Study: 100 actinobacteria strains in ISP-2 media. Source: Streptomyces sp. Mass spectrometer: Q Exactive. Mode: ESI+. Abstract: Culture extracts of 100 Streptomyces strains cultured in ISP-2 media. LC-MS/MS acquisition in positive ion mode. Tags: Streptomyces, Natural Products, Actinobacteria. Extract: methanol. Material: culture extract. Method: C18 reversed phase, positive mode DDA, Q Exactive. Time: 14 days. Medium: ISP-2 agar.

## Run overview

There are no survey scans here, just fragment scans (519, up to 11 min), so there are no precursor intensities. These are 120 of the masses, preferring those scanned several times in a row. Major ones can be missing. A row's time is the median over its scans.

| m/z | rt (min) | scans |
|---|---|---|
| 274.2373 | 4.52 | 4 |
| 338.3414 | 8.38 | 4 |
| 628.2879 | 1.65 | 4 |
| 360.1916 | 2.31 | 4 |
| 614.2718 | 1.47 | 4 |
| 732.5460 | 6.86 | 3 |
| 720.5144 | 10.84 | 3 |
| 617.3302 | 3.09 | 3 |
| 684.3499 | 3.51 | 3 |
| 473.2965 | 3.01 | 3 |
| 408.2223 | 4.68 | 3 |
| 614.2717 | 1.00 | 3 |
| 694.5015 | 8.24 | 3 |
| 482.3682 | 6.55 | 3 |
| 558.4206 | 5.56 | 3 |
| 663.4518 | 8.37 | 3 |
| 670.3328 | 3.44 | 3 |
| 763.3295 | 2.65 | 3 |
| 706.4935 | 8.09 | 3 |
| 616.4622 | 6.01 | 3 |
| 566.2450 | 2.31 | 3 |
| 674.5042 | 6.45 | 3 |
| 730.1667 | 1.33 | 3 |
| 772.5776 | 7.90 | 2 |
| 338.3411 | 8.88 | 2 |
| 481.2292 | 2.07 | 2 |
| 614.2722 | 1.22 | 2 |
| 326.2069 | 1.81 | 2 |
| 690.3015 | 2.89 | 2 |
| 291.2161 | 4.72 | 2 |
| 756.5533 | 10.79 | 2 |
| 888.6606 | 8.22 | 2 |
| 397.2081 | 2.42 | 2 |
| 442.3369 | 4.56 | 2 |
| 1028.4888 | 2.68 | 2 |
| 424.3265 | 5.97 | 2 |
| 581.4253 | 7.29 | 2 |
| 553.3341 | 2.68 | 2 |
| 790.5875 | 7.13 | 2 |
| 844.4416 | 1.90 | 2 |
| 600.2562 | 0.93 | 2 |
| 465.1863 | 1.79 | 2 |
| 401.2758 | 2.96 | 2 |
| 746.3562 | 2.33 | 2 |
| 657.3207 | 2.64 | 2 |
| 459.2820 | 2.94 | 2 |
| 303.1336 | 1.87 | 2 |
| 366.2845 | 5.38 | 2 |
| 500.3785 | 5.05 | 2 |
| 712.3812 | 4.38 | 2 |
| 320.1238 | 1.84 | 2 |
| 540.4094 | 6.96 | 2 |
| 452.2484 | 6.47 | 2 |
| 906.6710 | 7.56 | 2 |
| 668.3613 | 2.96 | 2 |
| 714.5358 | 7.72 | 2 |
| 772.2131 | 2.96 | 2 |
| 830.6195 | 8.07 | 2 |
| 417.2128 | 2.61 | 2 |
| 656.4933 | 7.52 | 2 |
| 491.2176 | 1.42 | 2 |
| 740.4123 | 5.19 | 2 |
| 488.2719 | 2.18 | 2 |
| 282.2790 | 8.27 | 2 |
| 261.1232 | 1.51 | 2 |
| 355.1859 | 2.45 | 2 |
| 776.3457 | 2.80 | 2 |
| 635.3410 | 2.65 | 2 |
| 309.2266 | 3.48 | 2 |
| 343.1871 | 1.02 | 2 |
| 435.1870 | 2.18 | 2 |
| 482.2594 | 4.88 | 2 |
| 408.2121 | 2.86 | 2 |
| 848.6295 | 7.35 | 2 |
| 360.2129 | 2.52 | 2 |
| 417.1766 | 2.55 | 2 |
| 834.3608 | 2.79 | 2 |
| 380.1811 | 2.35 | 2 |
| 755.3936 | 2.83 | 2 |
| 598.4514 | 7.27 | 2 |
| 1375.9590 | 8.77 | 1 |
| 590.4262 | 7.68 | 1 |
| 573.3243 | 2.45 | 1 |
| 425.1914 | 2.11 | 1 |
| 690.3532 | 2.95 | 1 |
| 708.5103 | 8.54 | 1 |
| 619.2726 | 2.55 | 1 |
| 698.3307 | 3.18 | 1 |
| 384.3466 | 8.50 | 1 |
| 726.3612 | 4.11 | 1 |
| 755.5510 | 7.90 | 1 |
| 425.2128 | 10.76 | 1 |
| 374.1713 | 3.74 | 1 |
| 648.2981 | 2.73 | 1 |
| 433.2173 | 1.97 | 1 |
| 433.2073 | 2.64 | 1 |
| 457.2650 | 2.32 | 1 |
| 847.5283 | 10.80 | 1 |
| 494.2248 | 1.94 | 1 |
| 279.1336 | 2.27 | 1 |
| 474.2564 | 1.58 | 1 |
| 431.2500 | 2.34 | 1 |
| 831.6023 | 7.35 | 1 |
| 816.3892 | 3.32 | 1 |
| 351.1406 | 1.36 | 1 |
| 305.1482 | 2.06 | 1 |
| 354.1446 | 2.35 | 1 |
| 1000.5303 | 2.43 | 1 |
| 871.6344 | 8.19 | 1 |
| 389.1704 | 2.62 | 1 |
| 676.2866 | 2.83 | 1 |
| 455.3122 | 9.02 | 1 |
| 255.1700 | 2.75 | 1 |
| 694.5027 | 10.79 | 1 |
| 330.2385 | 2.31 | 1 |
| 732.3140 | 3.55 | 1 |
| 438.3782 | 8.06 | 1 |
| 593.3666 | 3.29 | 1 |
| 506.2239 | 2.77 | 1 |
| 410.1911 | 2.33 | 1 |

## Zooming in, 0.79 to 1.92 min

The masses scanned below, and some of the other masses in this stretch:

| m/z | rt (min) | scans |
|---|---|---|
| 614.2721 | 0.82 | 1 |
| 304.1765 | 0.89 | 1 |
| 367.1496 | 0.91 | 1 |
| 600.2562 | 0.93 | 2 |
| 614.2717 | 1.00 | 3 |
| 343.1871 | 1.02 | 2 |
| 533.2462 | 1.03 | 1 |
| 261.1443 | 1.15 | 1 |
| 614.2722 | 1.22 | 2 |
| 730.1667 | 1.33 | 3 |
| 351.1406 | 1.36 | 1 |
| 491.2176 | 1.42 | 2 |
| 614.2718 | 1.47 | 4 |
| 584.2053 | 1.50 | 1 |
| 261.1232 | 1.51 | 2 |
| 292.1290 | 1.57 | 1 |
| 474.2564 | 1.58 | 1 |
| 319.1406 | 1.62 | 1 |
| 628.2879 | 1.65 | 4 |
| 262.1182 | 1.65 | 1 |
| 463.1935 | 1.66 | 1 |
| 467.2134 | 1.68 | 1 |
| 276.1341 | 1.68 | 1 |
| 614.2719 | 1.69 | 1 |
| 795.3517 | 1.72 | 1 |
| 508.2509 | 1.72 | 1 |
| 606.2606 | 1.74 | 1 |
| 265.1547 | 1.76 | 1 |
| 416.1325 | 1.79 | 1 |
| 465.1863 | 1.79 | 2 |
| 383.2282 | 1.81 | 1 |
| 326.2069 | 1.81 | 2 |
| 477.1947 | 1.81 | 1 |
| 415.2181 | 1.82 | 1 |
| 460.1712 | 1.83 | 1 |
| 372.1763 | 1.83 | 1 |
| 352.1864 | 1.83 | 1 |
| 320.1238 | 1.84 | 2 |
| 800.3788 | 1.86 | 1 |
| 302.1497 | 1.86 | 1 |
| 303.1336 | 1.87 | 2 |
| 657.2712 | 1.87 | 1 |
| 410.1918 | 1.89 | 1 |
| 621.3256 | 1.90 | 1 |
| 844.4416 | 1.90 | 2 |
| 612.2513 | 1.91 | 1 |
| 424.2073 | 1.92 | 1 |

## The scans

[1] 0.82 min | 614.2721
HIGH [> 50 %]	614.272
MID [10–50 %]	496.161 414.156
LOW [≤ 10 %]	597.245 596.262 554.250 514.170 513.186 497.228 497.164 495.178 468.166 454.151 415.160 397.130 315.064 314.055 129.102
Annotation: Neutral losses: NH3 to 597.245, H2O to 596.262. Formula candidates: C31H40N3O10+ 0.28. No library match.

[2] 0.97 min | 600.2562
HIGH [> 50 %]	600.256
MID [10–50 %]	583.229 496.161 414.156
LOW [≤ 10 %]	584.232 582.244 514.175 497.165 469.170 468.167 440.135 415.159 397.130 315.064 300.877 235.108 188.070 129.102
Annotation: Neutral losses: NH3 to 583.229, H2O to 582.244. Formula candidates: C30H38N3O10+ 0.61; C31H39FN3O6S+ 0.12. Assuming C30H38N3O10+: fragment formulas: 583.229 C30H35N2O10+, 582.244 C30H36N3O9+, 496.161 C26H26NO9+, 468.167 C25H26NO8+, 440.135 C23H22NO8+, 414.156 C22H24NO7+, 397.130 C22H21O7+, 235.108 C12H15N2O3+, 188.070 C11H10NO2+, 129.102 C6H13N2O+. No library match.

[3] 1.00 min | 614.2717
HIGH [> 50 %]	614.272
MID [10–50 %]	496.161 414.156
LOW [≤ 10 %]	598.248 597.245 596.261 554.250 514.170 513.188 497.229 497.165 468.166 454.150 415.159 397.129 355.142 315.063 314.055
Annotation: Neutral losses: NH3 to 597.245, H2O to 596.261. Formula candidates: C31H40N3O10+ 0.61. Assuming C31H40N3O10+: peaks explained: 597.245 C31H37N2O10+, 596.261 C31H38N3O9+, 554.250 C29H36N3O8+, 514.170 C26H28NO10+, 513.188 C26H29N2O9+, 497.229 C27H33N2O7+, 496.161 C26H26NO9+, 468.166 C25H26NO8+, 454.150 C24H24NO8+, 414.156 C22H24NO7+, 397.129 C22H21O7+. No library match.

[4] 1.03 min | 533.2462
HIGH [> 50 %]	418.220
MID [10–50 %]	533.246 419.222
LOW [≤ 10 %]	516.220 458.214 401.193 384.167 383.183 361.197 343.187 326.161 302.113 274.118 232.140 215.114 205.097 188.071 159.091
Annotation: Formula candidates: C22H37N4O11+ 0.63. Assuming C22H37N4O11+: fragment formulas: 418.220 C18H32N3O8+, 384.167 C18H26NO8+, 343.187 C16H27N2O6+, 326.161 C16H24NO6+, 274.118 C14H16N3O3+, 215.114 C8H15N4O3+, 188.071 C11H10NO2+. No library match.

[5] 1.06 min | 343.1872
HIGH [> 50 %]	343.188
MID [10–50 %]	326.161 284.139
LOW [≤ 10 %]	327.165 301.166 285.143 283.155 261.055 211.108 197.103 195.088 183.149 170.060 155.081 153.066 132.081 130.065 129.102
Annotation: Ion C17H23N6O2+, likely [M+H]+ of C17H22N6O2; structure open.
Ranked candidates for C17H22N6O2 [M+H]+: NC(N)=NCCCC1NC(=O)C(Cc2c[nH]c3ccccc23)NC1=O, p=0.18 | other, p=0.82
Annotated peaks: 130.065: C9H8N+ | 153.066: C7H9N2O2+ | 195.088: C8H11N4O2+ | 197.103: C8H13N4O2+ | 283.155: C16H19N4O+ | 284.139: C16H18N3O2+ | 326.161: C17H20N5O2+ | 343.188: precursor

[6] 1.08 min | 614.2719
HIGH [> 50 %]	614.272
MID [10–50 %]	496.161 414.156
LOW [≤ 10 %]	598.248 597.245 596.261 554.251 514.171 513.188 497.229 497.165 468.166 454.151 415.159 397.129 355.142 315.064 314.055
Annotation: Neutral losses: NH3 to 597.245, H2O to 596.261. Formula candidates: C31H40N3O10+ 0.23. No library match.

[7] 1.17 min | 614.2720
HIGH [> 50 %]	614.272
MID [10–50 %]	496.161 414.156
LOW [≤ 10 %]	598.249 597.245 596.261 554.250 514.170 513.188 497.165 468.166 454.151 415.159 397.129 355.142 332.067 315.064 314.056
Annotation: Neutral losses: NH3 to 597.245, H2O to 596.261, C2H4O2 to 554.250. Formula candidates: C31H40N3O10+ 0.35. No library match.

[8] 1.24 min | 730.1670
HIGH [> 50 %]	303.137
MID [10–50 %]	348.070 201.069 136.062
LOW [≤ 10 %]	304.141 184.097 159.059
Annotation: [M+H]+ of C23H37N7O14P2S, probably 3'-dephospho-acetyl-coenzyme A, CC(=O)SCCNC(=O)CCNC(=O)C(O)C(C)(C)COP(=O)(O)OP(=O)(O)OCC1OC(n2cnc3c(N)ncnc32)C(O)C1O. Likely class: Fatty Acyls.
Ranked candidates for C23H37N7O14P2S [M+H]+: 3'-dephospho-acetyl-coenzyme A, CC(=O)SCCNC(=O)CCNC(=O)C(O)C(C)(C)COP(=O)(O)OP(=O)(O)OCC1OC(n2cnc3c(N)ncnc32)C(O)C1O, p=0.72 | other, p=0.28
Annotated peaks: 136.062: C5H6N5+ protonated adenine | 159.059: C6H11N2OS+

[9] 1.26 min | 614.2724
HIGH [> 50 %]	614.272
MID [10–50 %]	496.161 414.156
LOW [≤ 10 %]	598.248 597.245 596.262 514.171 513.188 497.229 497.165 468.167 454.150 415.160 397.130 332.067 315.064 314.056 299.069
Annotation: Neutral losses: NH3 to 597.245, H2O to 596.262. Formula candidates: C31H40N3O10+ 0.19. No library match.

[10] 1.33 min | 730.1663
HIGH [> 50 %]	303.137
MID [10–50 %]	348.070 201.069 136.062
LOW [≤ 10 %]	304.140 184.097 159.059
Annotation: [M+H]+ of C23H37N7O14P2S, probably 3'-dephospho-acetyl-coenzyme A, CC(=O)SCCNC(=O)CCNC(=O)C(O)C(C)(C)COP(=O)(O)OP(=O)(O)OCC1OC(n2cnc3c(N)ncnc32)C(O)C1O. Likely class: Fatty Acyls.
Ranked candidates for C23H37N7O14P2S [M+H]+: 3'-dephospho-acetyl-coenzyme A, CC(=O)SCCNC(=O)CCNC(=O)C(O)C(C)(C)COP(=O)(O)OP(=O)(O)OCC1OC(n2cnc3c(N)ncnc32)C(O)C1O, p=0.72 | other, p=0.28
Annotated peaks: 136.062: C5H6N5+ protonated adenine | 159.059: C6H11N2OS+

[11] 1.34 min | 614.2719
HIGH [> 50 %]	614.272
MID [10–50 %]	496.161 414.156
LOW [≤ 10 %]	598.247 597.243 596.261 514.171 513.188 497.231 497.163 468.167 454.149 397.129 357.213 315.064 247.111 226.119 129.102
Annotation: Neutral losses: H2O to 596.261. Formula candidates: C31H40N3O10+ 0.32. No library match.

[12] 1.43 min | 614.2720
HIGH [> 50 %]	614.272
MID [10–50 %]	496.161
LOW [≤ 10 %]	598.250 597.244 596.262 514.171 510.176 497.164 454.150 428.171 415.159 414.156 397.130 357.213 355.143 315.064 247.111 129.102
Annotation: Neutral losses: NH3 to 597.244, H2O to 596.262. Formula candidates: C31H40N3O10+ 0.42. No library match.

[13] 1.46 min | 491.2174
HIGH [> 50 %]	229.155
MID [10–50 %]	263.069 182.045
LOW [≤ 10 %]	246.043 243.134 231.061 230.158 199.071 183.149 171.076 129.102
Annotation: Composition C20H35N4O8S+; not identified further. Likely class: Polypeptides.
Annotated peaks: 171.076: C7H11N2O3+ | 182.045: C8H8NO4+ | 183.149: C10H19N2O+ | 229.155: C11H21N2O3+ | 246.043: C9H12NO5S+

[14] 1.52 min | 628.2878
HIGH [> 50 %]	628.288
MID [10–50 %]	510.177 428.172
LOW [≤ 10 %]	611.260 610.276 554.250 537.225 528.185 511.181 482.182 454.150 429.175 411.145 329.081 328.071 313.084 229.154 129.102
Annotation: Neutral losses: NH3 to 611.260, H2O to 610.276. Formula candidates: C32H42N3O10+ 0.26. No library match.

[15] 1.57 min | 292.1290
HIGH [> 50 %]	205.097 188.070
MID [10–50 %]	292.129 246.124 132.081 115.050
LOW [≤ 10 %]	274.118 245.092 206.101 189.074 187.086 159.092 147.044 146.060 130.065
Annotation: [M+H]+ of C14H17N3O4; probably NC(CO)C(=O)NC(Cc1c[nH]c2ccccc12)C(=O)O or a near isomer. Likely class: Carboxylic acids and derivatives.
Annotated peaks: 115.050: C4H7N2O2+ | 130.065: C9H8N+ | 132.081: C9H10N+ | 146.060: C9H8NO+ | 159.092: C10H11N2+ | 187.086: C11H11N2O+ | 188.070: C11H10NO2+ | 205.097: C11H13N2O2+ | 245.092: C13H13N2O3+ | 246.124: C13H16N3O2+ | 274.118: C14H16N3O3+ | 292.129: precursor

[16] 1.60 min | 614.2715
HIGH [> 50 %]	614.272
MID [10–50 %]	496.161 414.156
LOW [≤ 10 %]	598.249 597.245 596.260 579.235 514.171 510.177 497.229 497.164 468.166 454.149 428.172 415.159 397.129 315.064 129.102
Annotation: Neutral losses: NH3 to 597.245, H2O to 596.260, H2O + NH3 to 579.235. Formula candidates: C31H40N3O10+ 0.33. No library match.

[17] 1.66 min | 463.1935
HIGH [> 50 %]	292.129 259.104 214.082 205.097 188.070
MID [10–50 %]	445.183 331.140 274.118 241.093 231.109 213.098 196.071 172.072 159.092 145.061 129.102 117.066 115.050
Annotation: Ion C20H27N6O7+, likely [M+H]+ of C20H26N6O7; structure open. Likely class: Polypeptides.
Ranked candidates for C20H26N6O7 [M+H]+: NCC(=O)NCC(=O)NCC(=O)NC(CO)C(=O)NC(Cc1c[nH]c2ccccc12)C(=O)O (in silico), p=0.19 | other, p=0.81
Annotated peaks: 115.050: C4H7N2O2+ | 117.066: C4H9N2O2+ | 129.102: C6H13N2O+ | 145.061: C5H9N2O3+ | 159.092: C10H11N2+ | 172.072: C6H10N3O3+ | 188.070: C11H10NO2+ | 196.071: C8H10N3O3+ | 205.097: C11H13N2O2+ | 214.082: C8H12N3O4+ | 231.109: C8H15N4O4+ | 241.093: C9H13N4O4+ | 259.104: C9H15N4O5+ | 274.118: C14H16N3O3+ | 292.129: C14H18N3O4+ | 331.140: C16H19N4O4+ | 445.183: C20H25N6O6+

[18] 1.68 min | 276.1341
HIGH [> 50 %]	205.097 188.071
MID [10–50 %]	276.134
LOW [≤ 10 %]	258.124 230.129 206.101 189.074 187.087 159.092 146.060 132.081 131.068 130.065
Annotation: Composition C14H18N3O3+; not identified further. Likely class: Carboxylic acids and derivatives.
Annotated peaks: 130.065: C9H8N+ | 132.081: C9H10N+ | 187.087: C11H11N2O+ | 188.071: C11H10NO2+ | 205.097: C11H13N2O2+ | 230.129: C13H16N3O+ | 276.134: precursor

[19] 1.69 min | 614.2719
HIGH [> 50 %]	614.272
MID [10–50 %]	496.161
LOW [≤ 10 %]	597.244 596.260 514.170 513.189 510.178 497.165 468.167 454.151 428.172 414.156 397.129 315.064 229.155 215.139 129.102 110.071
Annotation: Neutral losses: NH3 to 597.244, H2O to 596.260. Low-mass fragments fit 110.071 C5H8N3+. Formula candidates: C31H40N3O10+ 0.36; C32H36N7O6+ 0.13. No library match.

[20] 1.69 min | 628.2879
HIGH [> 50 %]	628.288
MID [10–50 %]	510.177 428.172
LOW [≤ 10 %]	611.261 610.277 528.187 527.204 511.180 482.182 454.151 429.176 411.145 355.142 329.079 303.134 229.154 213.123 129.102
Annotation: Neutral losses: NH3 to 611.261, H2O to 610.277. Formula candidates: C32H42N3O10+ 0.20. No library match.

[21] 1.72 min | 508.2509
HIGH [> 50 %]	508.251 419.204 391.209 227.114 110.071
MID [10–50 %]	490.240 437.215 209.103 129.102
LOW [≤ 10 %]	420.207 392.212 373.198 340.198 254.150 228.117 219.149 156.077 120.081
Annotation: Ion C22H34N7O7+, likely [M+H]+ of C22H33N7O7; structure open. Likely class: Polypeptides.
Annotated peaks: 110.071: C5H8N3+ | 120.081: C8H10N+ | 129.102: C6H13N2O+ | 219.149: C13H19N2O+ | 340.198: C15H26N5O4+ | 391.209: C18H27N6O4+ | 419.204: C19H27N6O5+ | 437.215: C19H29N6O6+ | 490.240: C22H32N7O6+ | 508.251: precursor

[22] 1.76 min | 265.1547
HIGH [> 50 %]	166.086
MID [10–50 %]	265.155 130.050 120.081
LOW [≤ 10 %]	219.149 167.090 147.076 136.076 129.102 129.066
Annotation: Ion C14H21N2O3+, likely [M+H]+ of C14H20N2O3; structure open. Likely class: Carboxylic acids and derivatives.
Annotated peaks: 120.081: C8H10N+ | 130.050: C5H8NO3+ | 136.076: C8H10NO+ | 166.086: C9H12NO2+ | 219.149: C13H19N2O+ | 265.155: precursor

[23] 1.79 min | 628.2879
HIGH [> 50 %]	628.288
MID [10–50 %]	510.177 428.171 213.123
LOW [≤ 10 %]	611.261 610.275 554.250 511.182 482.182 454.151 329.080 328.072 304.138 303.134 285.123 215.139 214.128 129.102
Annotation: Neutral losses: NH3 to 611.261, H2O to 610.275. Formula candidates: C32H42N3O10+ 0.27. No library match.

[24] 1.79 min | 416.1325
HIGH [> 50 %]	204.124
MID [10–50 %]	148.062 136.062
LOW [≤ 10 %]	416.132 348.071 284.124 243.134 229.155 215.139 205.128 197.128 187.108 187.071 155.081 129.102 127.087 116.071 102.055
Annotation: Ion C15H23N5O7P+, likely [M+H]+ of C15H22N5O7P; structure open. Likely class: Purine nucleotides.
Ranked candidates for C15H22N5O7P [M+H]+: CC(C)=CCNc1ncnc2c1ncn2C1OC(CO)C(OP(=O)(O)O)C1O (in silico), p=0.13 | CC(C)=CCNc1ncnc2c1ncn2C1OC(CO)C(O)C1OP(=O)(O)O (in silico), p=0.03 | other, p=0.84
Annotated peaks: 127.087: C6H11N2O+ | 129.102: C6H13N2O+ | 136.062: C5H6N5+ | 148.062: C6H6N5+ | 155.081: C7H11N2O2+ | 204.124: C10H14N5+ | 215.139: C10H19N2O3+ | 229.155: C11H21N2O3+ | 416.132: precursor

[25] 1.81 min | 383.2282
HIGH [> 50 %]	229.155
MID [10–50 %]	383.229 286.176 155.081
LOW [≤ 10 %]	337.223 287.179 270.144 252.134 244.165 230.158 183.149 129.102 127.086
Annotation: Ion C18H31N4O5+, likely [M+H]+ of C18H30N4O5; structure open. Likely class: Polypeptides.
Ranked candidates for C18H30N4O5 [M+H]+: CCC(C)C(NC(=O)C1CCCN1C(=O)CNC(=O)C1CCCN1)C(=O)O (in silico), p=0.09 | CC(C)CC(NC(=O)C1CCCN1C(=O)CNC(=O)C1CCCN1)C(=O)O (in silico), p=0.05 | other, p=0.86
Annotated peaks: 127.086: C6H11N2O+ | 155.081: C7H11N2O2+ | 183.149: C10H19N2O+ | 229.155: C11H21N2O3+ | 244.165: C11H22N3O3+ | 252.134: C12H18N3O3+ | 286.176: C13H24N3O4+ | 337.223: C17H29N4O3+ | 383.229: precursor

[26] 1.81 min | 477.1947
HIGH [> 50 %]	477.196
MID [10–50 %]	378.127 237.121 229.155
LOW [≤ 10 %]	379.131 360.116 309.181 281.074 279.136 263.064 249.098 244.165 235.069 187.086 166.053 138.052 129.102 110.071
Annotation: Ion C20H30N4NaO8+, likely [M+Na]+ of C20H30N4O8; structure open. Likely class: Polypeptides.
Ranked candidates for C20H30N4O8 [M+Na]+: CC(C)C(NC(=O)C1CCCN1C(=O)C(CCC(=O)O)NC(=O)C1CCC(=O)N1)C(=O)O (in silico), p=0.17 | other, p=0.83
Annotated peaks: 110.071: C5H8N3+ | 129.102: C6H13N2O+ | 138.052: C5H9NNaO2+ | 187.086: C11H11N2O+ | 229.155: C11H21N2O3+ | 235.069: C9H12N2NaO4+ | 237.121: C10H18N2NaO3+ | 244.165: C11H22N3O3+ | 360.116: C15H19N3NaO6+ | 378.127: C15H21N3NaO7+ | 477.196: precursor

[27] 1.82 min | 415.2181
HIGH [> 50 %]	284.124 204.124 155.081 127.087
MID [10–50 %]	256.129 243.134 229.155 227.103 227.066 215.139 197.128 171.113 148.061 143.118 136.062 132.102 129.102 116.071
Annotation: Ion C18H31N4O7+, likely [M+H]+ of C18H30N4O7; structure open. Likely class: Polypeptides.
Annotated peaks: 116.071: C5H10NO2+ | 127.087: C6H11N2O+ | 129.102: C6H13N2O+ | 132.102: C6H14NO2+ | 143.118: C7H15N2O+ | 148.061: C5H10NO4+ | 155.081: C7H11N2O2+ | 171.113: C8H15N2O2+ | 197.128: C10H17N2O2+ | 215.139: C10H19N2O3+ | 227.066: C9H11N2O5+ | 227.103: C10H15N2O4+ | 229.155: C11H21N2O3+ | 243.134: C11H19N2O4+ | 256.129: C11H18N3O4+ | 284.124: C12H18N3O5+

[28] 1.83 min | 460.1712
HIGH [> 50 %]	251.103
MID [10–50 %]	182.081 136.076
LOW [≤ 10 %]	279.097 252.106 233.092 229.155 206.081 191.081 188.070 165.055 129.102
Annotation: Ion C22H26N3O8+, likely [M+H]+ of C22H25N3O8; structure open. Likely class: Polypeptides.
Ranked candidates for C22H25N3O8 [M+H]+: Asp-Tyr-Tyr, NC(CC(=O)O)C(=O)NC(Cc1ccc(O)cc1)C(=O)NC(Cc1ccc(O)cc1)C(=O)O, p=0.47 | other, p=0.53
Annotated peaks: 136.076: C8H10NO+ | 165.055: C9H9O3+ | 182.081: C9H12NO3+ | 233.092: C12H13N2O3+ | 251.103: C12H15N2O4+ | 279.097: C13H15N2O5+

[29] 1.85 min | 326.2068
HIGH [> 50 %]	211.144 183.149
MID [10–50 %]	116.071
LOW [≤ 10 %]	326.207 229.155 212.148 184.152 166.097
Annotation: Ion C16H28N3O4+, likely [M+H]+ of C16H27N3O4; structure open.
Ranked candidates for C16H27N3O4 [M+H]+: Pro-Ile-Pro, CCC(C)C(NC(=O)C1CCCN1)C(=O)N1CCCC1C(=O)O, p=0.47 | Pro-Leu-Pro, CC(C)CC(NC(=O)C1CCCN1)C(=O)N1CCCC1C(=O)O, p=0.14 | other, p=0.39
Annotated peaks: 116.071: C5H10NO2+ | 183.149: C10H19N2O+ | 211.144: C11H19N2O2+ | 229.155: C11H21N2O3+ | 326.207: precursor

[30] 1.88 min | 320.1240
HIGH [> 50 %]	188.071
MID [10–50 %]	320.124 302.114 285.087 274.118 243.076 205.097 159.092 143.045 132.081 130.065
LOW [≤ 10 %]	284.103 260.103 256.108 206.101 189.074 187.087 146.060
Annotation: Tentatively aspartyltryptophan, NC(CC(=O)O)C(=O)NC(Cc1c[nH]c2ccccc12)C(=O)O or a related isomer (C15H17N3O5, [M+H]+). Likely class: Carboxylic acids and derivatives.
Annotated peaks: 130.065: C9H8N+ | 132.081: C9H10N+ | 143.045: C5H7N2O3+ | 146.060: C9H8NO+ | 159.092: C10H11N2+ | 187.087: C11H11N2O+ | 188.071: C11H10NO2+ | 205.097: C11H13N2O2+ | 243.076: C13H11N2O3+ | 256.108: C14H14N3O2+ | 260.103: C13H14N3O3+ | 274.118: C14H16N3O3+ | 284.103: C15H14N3O3+ | 285.087: C15H13N2O4+ | 302.114: C15H16N3O4+ | 320.124: precursor

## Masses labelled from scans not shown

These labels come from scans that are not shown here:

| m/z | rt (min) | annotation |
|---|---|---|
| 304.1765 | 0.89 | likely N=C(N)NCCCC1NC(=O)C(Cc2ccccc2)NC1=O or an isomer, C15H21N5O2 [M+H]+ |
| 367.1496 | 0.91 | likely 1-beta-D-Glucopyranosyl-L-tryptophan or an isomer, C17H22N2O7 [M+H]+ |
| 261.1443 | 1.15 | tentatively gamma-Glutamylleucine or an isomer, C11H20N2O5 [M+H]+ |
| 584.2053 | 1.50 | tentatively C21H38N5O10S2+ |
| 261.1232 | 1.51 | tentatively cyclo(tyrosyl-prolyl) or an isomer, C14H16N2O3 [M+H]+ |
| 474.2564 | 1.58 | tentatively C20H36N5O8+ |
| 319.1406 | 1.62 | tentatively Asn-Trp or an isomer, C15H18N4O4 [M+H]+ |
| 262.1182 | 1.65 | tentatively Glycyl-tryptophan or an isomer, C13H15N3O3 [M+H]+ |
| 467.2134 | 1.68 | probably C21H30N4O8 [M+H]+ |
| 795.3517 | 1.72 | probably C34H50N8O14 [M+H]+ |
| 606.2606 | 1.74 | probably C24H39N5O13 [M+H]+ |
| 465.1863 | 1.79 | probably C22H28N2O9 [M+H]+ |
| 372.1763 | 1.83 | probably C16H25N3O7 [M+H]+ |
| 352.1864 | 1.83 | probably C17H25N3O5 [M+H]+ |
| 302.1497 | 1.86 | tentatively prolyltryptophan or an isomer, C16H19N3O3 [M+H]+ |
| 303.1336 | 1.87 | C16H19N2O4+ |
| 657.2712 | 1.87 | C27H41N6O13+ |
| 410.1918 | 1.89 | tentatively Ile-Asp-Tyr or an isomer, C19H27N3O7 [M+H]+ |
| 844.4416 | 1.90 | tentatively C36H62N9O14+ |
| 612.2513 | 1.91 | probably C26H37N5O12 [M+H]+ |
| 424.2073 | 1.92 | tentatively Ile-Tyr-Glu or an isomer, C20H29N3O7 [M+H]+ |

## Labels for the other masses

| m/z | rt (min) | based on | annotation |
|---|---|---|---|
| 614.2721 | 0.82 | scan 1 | unknown |
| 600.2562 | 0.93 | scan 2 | unknown |
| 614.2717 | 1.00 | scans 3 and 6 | unknown |
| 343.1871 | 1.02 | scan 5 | probably C17H22N6O2 [M+H]+ |
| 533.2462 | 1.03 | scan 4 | unknown |
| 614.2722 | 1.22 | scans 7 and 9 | unknown |
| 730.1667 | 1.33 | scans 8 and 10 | likely 3'-dephospho-acetyl-coenzyme A, C23H37N7O14P2S [M+H]+ |
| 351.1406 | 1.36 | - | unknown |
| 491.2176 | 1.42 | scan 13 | C20H35N4O8S+ |
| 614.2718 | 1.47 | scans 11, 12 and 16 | unknown |
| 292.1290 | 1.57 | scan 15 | likely NC(CO)C(=O)NC(Cc1c[nH]c2ccccc12)C(=O)O or an isomer, C14H17N3O4 [M+H]+ |
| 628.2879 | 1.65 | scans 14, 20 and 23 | unknown |
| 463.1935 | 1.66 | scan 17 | probably C20H26N6O7 [M+H]+ |
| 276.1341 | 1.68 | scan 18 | C14H18N3O3+ |
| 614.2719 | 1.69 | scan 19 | unknown |
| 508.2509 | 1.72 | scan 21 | probably C22H33N7O7 [M+H]+ |
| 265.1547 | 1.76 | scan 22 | probably C14H20N2O3 [M+H]+ |
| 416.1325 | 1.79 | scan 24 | probably C15H22N5O7P [M+H]+ |
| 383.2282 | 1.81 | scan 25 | probably C18H30N4O5 [M+H]+ |
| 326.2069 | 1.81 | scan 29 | probably C16H27N3O4 [M+H]+ |
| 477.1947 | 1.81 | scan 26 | probably C20H30N4O8 [M+Na]+ |
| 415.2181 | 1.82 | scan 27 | probably C18H30N4O7 [M+H]+ |
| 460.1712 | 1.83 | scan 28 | probably C22H25N3O8 [M+H]+ |
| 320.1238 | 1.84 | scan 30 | tentatively aspartyltryptophan or an isomer, C15H17N3O5 [M+H]+ |
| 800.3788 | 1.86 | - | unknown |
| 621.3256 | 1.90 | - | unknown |